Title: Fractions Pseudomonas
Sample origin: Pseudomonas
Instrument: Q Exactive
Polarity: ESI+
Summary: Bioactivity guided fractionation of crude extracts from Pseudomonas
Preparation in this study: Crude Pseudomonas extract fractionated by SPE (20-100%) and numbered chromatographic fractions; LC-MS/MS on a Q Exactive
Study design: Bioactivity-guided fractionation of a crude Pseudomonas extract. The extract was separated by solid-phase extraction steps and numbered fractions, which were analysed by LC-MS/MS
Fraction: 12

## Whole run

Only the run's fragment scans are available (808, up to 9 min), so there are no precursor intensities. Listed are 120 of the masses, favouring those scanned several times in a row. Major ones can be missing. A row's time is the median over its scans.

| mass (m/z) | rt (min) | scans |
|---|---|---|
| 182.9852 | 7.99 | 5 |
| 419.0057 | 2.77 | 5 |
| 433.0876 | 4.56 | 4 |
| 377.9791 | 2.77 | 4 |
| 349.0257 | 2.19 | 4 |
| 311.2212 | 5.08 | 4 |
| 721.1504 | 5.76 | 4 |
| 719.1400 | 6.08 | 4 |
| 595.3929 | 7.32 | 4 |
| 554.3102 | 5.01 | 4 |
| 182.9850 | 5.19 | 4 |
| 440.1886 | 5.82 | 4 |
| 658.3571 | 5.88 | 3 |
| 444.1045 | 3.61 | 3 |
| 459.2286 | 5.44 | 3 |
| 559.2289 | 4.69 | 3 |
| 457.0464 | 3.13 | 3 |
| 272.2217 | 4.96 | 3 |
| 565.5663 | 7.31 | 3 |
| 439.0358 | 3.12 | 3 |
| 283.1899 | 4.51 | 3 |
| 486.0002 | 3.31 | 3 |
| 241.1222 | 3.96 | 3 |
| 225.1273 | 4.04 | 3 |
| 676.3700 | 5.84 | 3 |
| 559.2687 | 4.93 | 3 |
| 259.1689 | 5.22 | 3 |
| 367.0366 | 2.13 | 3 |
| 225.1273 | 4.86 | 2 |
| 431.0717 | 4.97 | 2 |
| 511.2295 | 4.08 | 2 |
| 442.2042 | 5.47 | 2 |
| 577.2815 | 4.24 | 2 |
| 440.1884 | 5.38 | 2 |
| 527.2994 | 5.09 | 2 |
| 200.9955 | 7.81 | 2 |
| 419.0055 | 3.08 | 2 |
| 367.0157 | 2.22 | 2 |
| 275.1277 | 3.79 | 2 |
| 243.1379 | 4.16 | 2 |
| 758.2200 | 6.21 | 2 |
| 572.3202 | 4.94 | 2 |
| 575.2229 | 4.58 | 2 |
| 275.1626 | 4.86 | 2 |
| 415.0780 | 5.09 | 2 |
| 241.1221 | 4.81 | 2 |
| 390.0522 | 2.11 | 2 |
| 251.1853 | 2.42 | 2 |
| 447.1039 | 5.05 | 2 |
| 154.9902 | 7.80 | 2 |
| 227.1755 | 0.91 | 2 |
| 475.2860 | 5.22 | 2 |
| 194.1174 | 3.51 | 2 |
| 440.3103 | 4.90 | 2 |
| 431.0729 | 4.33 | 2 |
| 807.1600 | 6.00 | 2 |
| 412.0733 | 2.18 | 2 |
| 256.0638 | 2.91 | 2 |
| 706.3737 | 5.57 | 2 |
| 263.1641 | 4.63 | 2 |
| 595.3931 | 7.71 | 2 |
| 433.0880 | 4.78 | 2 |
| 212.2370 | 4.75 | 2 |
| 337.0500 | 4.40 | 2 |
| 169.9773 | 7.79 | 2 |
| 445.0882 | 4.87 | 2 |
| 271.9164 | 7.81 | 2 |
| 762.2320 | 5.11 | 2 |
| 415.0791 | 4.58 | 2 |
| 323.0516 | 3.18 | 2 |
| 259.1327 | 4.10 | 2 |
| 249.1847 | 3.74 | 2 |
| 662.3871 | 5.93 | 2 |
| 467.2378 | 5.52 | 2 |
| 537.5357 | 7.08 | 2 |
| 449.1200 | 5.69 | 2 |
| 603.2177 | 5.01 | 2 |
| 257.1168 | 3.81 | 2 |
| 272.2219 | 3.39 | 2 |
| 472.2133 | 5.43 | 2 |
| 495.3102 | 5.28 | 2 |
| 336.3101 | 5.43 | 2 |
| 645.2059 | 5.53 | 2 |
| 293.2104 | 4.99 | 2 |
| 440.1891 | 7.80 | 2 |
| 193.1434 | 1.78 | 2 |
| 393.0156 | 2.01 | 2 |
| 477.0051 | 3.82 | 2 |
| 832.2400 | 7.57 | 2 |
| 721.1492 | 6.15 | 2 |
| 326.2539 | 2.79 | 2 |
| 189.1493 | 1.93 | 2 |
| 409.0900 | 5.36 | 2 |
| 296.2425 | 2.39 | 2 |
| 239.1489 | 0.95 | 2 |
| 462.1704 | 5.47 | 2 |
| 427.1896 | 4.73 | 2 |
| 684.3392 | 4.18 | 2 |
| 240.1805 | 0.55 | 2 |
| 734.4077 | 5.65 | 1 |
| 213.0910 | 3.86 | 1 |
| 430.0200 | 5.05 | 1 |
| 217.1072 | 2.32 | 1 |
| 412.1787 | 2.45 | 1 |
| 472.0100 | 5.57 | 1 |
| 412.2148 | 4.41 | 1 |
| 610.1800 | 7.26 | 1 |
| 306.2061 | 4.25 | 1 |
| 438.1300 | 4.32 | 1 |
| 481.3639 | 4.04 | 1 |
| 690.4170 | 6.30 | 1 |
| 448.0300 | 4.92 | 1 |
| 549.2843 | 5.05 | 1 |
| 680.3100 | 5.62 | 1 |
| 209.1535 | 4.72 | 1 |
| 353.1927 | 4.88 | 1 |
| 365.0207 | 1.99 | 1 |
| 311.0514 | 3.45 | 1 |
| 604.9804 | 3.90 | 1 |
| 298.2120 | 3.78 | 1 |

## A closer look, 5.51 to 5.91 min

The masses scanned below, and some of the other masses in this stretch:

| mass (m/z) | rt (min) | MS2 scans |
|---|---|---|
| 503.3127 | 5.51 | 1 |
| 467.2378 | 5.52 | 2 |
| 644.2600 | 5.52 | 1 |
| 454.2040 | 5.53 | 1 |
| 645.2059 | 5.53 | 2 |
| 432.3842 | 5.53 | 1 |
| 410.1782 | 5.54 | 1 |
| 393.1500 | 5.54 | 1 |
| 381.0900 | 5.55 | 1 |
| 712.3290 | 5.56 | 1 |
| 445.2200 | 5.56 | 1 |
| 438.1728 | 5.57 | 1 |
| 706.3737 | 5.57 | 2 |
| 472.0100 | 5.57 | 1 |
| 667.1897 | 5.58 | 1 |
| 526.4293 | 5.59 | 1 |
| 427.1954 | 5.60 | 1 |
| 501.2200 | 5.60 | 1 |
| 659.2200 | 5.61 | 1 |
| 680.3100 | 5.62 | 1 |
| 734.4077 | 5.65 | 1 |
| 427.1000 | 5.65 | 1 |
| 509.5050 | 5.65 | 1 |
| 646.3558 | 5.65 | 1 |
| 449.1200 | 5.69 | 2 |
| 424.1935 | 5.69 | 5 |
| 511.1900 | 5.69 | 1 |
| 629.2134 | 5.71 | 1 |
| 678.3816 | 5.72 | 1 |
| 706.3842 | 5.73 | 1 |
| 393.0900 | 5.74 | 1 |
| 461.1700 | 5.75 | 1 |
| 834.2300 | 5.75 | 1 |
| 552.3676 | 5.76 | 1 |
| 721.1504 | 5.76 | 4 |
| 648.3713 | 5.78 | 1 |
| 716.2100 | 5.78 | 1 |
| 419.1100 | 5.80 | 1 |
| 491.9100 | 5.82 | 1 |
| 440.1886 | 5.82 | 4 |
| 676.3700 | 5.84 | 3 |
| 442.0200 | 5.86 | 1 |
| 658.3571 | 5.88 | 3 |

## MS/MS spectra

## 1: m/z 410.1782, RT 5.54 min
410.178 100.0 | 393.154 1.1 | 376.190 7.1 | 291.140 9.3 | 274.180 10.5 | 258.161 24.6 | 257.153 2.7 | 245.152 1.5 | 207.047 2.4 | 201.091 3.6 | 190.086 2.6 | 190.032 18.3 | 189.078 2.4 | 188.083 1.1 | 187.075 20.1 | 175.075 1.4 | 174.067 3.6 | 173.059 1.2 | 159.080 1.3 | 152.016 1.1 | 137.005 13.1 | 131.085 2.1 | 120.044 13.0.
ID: Likely formula C24H27NO3S ([M+H]+, ion C24H28NO3S+). Confidence 0.83. Likely class: Benzopyrans.
Peak assignments: 120.044 = C7H6NO+ | 131.085 = C10H11+ | 137.005 = C7H5OS+ | 152.016 = C7H6NOS+ | 159.080 = C11H11O+ | 173.059 = C11H9O2+ | 174.067 = C11H10O2+• | 175.075 = C11H11O2+ | 187.075 = C12H11O2+ | 190.032 = C10H8NOS+ | 190.086 = C11H12NO2+ | 201.091 = C13H13O2+ | 207.047 = C11H11O2S+ | 245.152 = C16H21O2+ | 257.153 = C17H21O2+ | 258.161 = C17H22O2+• | 274.180 = C17H24NO2+ | 291.140 = C17H23O2S+ | 376.190 = C24H26NO3+ (loss of H2S) | 393.154 = C24H25O3S+ (loss of NH3) | 410.178 = precursor

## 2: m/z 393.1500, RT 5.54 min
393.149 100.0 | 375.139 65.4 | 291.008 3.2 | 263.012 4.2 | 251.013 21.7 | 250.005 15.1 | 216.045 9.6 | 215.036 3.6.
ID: Ion formula probably C24H25O3S+. This ion alone may not settle the call.

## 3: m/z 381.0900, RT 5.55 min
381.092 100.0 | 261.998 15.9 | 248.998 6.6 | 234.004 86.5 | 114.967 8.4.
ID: Formula candidates: C14H18N2NaO9+ 0.13. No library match.

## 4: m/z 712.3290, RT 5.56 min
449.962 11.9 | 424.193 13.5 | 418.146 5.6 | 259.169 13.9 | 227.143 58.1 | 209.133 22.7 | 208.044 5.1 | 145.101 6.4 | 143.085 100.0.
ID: Small ions: 145.101 C11H13+, 143.085 C11H11+. Formula candidates: C36H51NNaO12+ 0.10. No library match.

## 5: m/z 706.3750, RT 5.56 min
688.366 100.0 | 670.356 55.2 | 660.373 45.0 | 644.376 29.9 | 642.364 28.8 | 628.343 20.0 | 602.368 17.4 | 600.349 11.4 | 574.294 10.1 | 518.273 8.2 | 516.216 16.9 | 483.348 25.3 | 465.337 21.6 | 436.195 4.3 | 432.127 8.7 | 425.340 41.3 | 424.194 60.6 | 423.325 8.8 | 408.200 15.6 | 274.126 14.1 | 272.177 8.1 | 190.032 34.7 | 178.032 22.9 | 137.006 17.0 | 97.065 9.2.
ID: Losses from the precursor: H2O to 688.366, 2 H2O to 670.356. Small ions: 97.065 C6H9O+. Formula candidates: C35H57NNaO12+ 0.20. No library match.

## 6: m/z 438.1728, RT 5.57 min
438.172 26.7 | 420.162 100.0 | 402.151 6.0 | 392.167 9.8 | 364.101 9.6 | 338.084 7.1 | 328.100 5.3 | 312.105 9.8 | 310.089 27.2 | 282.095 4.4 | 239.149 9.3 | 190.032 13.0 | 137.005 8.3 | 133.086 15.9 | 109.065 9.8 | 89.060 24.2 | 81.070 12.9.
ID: Likely formula C25H27NO4S ([M+H]+, ion C25H28NO4S+). Confidence 0.82.
Peak assignments: 81.070 = C6H9+ | 109.065 = C7H9O+ | 137.005 = C7H5OS+ | 190.032 = C10H8NOS+ | 282.095 = C17H16NOS+ | 310.089 = C18H16NO2S+ | 312.105 = C18H18NO2S+ | 328.100 = C18H18NO3S+ | 338.084 = C19H16NO3S+ | 364.101 = C21H18NO3S+ (loss of C4H10O) | 392.167 = C24H26NO2S+ (loss of CH2O2) | 402.151 = C25H24NO2S+ (loss of 2 H2O) | 420.162 = C25H26NO3S+ (loss of H2O) | 438.172 = precursor

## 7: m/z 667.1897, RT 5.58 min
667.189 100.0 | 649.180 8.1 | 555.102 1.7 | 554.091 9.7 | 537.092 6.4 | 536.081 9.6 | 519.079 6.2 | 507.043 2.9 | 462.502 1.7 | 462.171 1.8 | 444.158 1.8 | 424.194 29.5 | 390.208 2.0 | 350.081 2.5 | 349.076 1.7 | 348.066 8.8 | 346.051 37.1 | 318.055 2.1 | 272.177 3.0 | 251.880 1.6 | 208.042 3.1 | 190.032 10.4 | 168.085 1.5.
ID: Losses from the precursor: H2O to 649.180. Formula candidates: C40H31N2O6S+ 0.31. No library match.

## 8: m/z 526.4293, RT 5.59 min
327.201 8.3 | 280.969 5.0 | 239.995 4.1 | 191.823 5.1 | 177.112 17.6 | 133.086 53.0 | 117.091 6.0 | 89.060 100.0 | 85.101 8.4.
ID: Likely formula C27H56O8 ([M+NH4]+, ion C27H60NO8+). Confidence 0.97. Likely class: Organooxygen compounds.
Chance of each structure for C27H56O8 [M+NH4]+: CCCCCCCCCCCCCOCCOCCOCCOCCOCCOCCOCCO (0.19) | CCCCCCCCCCCC(C)OCCOCCOCCOCCOCCOCCOCCO (in silico) (0.10) | not listed (0.71)
Peak assignments: 85.101 = C6H13+ | 117.091 = C6H13O2+ | 327.201 = C14H31O8+

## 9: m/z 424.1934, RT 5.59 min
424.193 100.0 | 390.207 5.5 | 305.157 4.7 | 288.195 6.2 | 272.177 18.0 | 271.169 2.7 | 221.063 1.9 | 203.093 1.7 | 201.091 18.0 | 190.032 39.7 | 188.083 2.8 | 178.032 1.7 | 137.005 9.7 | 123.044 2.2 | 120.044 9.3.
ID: Losses from the precursor: H2S to 390.207. Formula candidates: C25H30NO3S+ 0.87. Top candidate: [M+H]+ of C25H29NO3S. Assuming C25H30NO3S+: peaks explained: 390.207 C25H28NO3+, 305.157 C18H25O2S+, 288.195 C18H26NO2+, 271.169 C18H23O2+, 221.063 C12H13O2S+, 201.091 C13H13O2+, 190.032 C10H8NOS+, 178.032 C9H8NOS+, 137.005 C7H5OS+, 123.044 C7H7O2+, 120.044 C7H6NO+. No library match.

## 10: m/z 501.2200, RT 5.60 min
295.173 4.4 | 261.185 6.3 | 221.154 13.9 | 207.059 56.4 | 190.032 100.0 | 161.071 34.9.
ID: Formula candidates: C30H33N2O3S+ 0.22. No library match.

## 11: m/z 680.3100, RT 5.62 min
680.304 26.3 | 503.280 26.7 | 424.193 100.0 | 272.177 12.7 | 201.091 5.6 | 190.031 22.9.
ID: Formula candidates: C34H50NO11S+ 0.39. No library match.

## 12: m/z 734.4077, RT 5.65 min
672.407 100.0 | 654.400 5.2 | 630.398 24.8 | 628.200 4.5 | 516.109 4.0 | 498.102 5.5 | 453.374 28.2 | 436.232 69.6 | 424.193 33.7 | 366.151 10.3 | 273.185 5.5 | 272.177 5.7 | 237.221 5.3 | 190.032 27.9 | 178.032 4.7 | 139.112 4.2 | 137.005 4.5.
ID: Formula candidates: C37H61NNaO12+ 0.09. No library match.

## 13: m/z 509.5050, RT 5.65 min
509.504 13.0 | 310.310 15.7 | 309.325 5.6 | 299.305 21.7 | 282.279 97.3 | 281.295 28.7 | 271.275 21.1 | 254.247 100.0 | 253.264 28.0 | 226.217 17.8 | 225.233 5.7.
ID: Likely formula C32H64N2O2 ([M+H]+, ion C32H65N2O2+). Confidence 0.94. Likely class: Fatty Acyls.
Chance of each structure for C32H64N2O2 [M+H]+: N-[2-(tetradecanoylamino)ethyl]hexadecanamide, CCCCCCCCCCCCCCCC(=O)NCCNC(=O)CCCCCCCCCCCCC (0.50) | not listed (0.50)
Peak assignments: 225.233 = C14H29N2+ | 226.217 = C14H28NO+ | 253.264 = C16H33N2+ | 254.247 = C16H32NO+ | 271.275 = C16H35N2O+ | 281.295 = C18H37N2+ | 282.279 = C18H36NO+ | 299.305 = C18H39N2O+ | 309.325 = C20H41N2+ | 310.310 = C20H40NO+ | 509.504 = precursor

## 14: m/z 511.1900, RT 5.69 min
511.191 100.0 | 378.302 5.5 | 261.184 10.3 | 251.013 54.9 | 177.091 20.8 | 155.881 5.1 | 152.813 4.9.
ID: Formula candidates: C35H27O4+ 0.29. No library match.

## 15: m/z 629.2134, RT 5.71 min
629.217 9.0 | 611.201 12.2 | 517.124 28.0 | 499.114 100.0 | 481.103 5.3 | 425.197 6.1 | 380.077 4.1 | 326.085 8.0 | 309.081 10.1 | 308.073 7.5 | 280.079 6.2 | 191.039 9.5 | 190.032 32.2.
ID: Level 4: C29H35F3N2O8S | [M+H]+.
Peak assignments: 481.103 = C22H20F3N2O5S+ | 499.114 = C22H22F3N2O6S+ | 517.124 = C22H24F3N2O7S+ | 611.201 = C29H34F3N2O7S+ (loss of H2O) | 629.217 = precursor

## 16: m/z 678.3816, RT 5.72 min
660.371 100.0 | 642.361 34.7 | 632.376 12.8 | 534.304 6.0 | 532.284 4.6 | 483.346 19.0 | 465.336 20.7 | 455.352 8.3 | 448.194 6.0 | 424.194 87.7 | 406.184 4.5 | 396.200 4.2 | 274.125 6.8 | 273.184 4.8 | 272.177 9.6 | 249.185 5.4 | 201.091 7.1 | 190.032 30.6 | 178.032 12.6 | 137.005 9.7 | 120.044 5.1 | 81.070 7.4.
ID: Losses from the precursor: H2O to 660.371, 2 H2O to 642.361, CH2O2 to 632.376. Small ions: 81.070 C6H9+. Formula candidates: C40H56NO6S+ 0.10. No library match.

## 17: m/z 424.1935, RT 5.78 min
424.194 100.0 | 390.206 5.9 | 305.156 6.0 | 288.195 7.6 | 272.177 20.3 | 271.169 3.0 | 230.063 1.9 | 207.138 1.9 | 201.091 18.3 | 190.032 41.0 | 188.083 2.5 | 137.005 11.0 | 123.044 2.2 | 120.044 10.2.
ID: Losses from the precursor: H2S to 390.206. Formula candidates: C25H30NO3S+ 0.90. Top candidate: [M+H]+ of C25H29NO3S. Assuming C25H30NO3S+: assigned ions: 390.206 C25H28NO3+, 305.156 C18H25O2S+, 288.195 C18H26NO2+, 271.169 C18H23O2+, 230.063 C13H12NOS+, 207.138 C13H19O2+, 201.091 C13H13O2+, 190.032 C10H8NOS+, 137.005 C7H5OS+, 123.044 C7H7O2+, 120.044 C7H6NO+. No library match.

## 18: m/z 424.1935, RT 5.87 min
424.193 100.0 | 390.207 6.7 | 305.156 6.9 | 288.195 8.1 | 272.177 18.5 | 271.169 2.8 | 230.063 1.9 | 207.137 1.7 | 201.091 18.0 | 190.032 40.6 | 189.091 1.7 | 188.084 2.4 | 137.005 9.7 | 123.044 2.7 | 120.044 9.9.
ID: Losses from the precursor: H2S to 390.207. Formula candidates: C25H30NO3S+ 0.89. Top candidate: [M+H]+ of C25H29NO3S. Assuming C25H30NO3S+: fragments: 390.207 C25H28NO3+, 305.156 C18H25O2S+, 288.195 C18H26NO2+, 271.169 C18H23O2+, 230.063 C13H12NOS+, 207.137 C13H19O2+, 201.091 C13H13O2+, 190.032 C10H8NOS+, 189.091 C12H13O2+, 137.005 C7H5OS+, 123.044 C7H7O2+, 120.044 C7H6NO+. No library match.

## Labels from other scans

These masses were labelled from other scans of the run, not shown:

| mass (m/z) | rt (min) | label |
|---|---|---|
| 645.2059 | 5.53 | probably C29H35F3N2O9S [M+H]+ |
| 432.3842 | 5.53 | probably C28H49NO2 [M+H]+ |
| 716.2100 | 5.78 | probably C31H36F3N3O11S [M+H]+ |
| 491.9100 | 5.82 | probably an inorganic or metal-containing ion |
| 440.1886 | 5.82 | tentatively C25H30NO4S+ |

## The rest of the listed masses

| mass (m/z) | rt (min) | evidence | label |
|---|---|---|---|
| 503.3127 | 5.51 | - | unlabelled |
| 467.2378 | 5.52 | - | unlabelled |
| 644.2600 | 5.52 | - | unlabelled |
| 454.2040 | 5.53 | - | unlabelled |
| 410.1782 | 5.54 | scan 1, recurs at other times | probably C24H27NO3S [M+H]+ (perhaps background, or a peak's tail) |
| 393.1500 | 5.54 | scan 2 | tentatively C24H25O3S+ |
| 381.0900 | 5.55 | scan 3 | unlabelled |
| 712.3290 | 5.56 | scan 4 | unlabelled |
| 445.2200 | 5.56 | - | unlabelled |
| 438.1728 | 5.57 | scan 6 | probably C25H27NO4S [M+H]+ |
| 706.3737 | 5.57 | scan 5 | unlabelled |
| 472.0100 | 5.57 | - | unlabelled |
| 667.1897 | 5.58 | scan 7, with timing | probably [M+Na]+ of the molecule that gives 645.2059 (C29H35F3N2O9S) |
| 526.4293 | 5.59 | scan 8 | probably C27H56O8 [M+NH4]+ |
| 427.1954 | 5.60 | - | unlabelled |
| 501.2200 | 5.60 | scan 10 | unlabelled |
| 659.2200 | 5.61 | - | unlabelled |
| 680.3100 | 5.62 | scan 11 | unlabelled |
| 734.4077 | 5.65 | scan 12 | unlabelled |
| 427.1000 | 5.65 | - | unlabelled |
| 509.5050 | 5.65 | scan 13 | probably C32H64N2O2 [M+H]+ |
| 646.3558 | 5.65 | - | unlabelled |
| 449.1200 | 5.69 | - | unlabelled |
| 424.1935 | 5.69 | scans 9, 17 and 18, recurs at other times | unlabelled (perhaps background, or a peak's tail) |
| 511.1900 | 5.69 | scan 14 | unlabelled |
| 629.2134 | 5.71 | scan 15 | probably C29H35F3N2O8S [M+H]+ |
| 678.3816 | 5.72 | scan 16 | unlabelled |
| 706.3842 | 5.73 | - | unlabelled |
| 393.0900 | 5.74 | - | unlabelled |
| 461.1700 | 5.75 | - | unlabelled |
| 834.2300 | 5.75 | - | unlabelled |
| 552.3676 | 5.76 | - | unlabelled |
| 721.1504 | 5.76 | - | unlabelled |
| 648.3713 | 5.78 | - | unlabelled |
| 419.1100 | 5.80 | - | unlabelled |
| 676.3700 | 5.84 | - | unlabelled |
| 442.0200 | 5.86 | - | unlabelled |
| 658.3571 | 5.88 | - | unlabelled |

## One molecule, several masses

- At 5.53 min, 2 masses probably come from one molecule, C29H35F3N2O9S: 645.2059 [M+H]+ and 667.1897 [M+Na]+.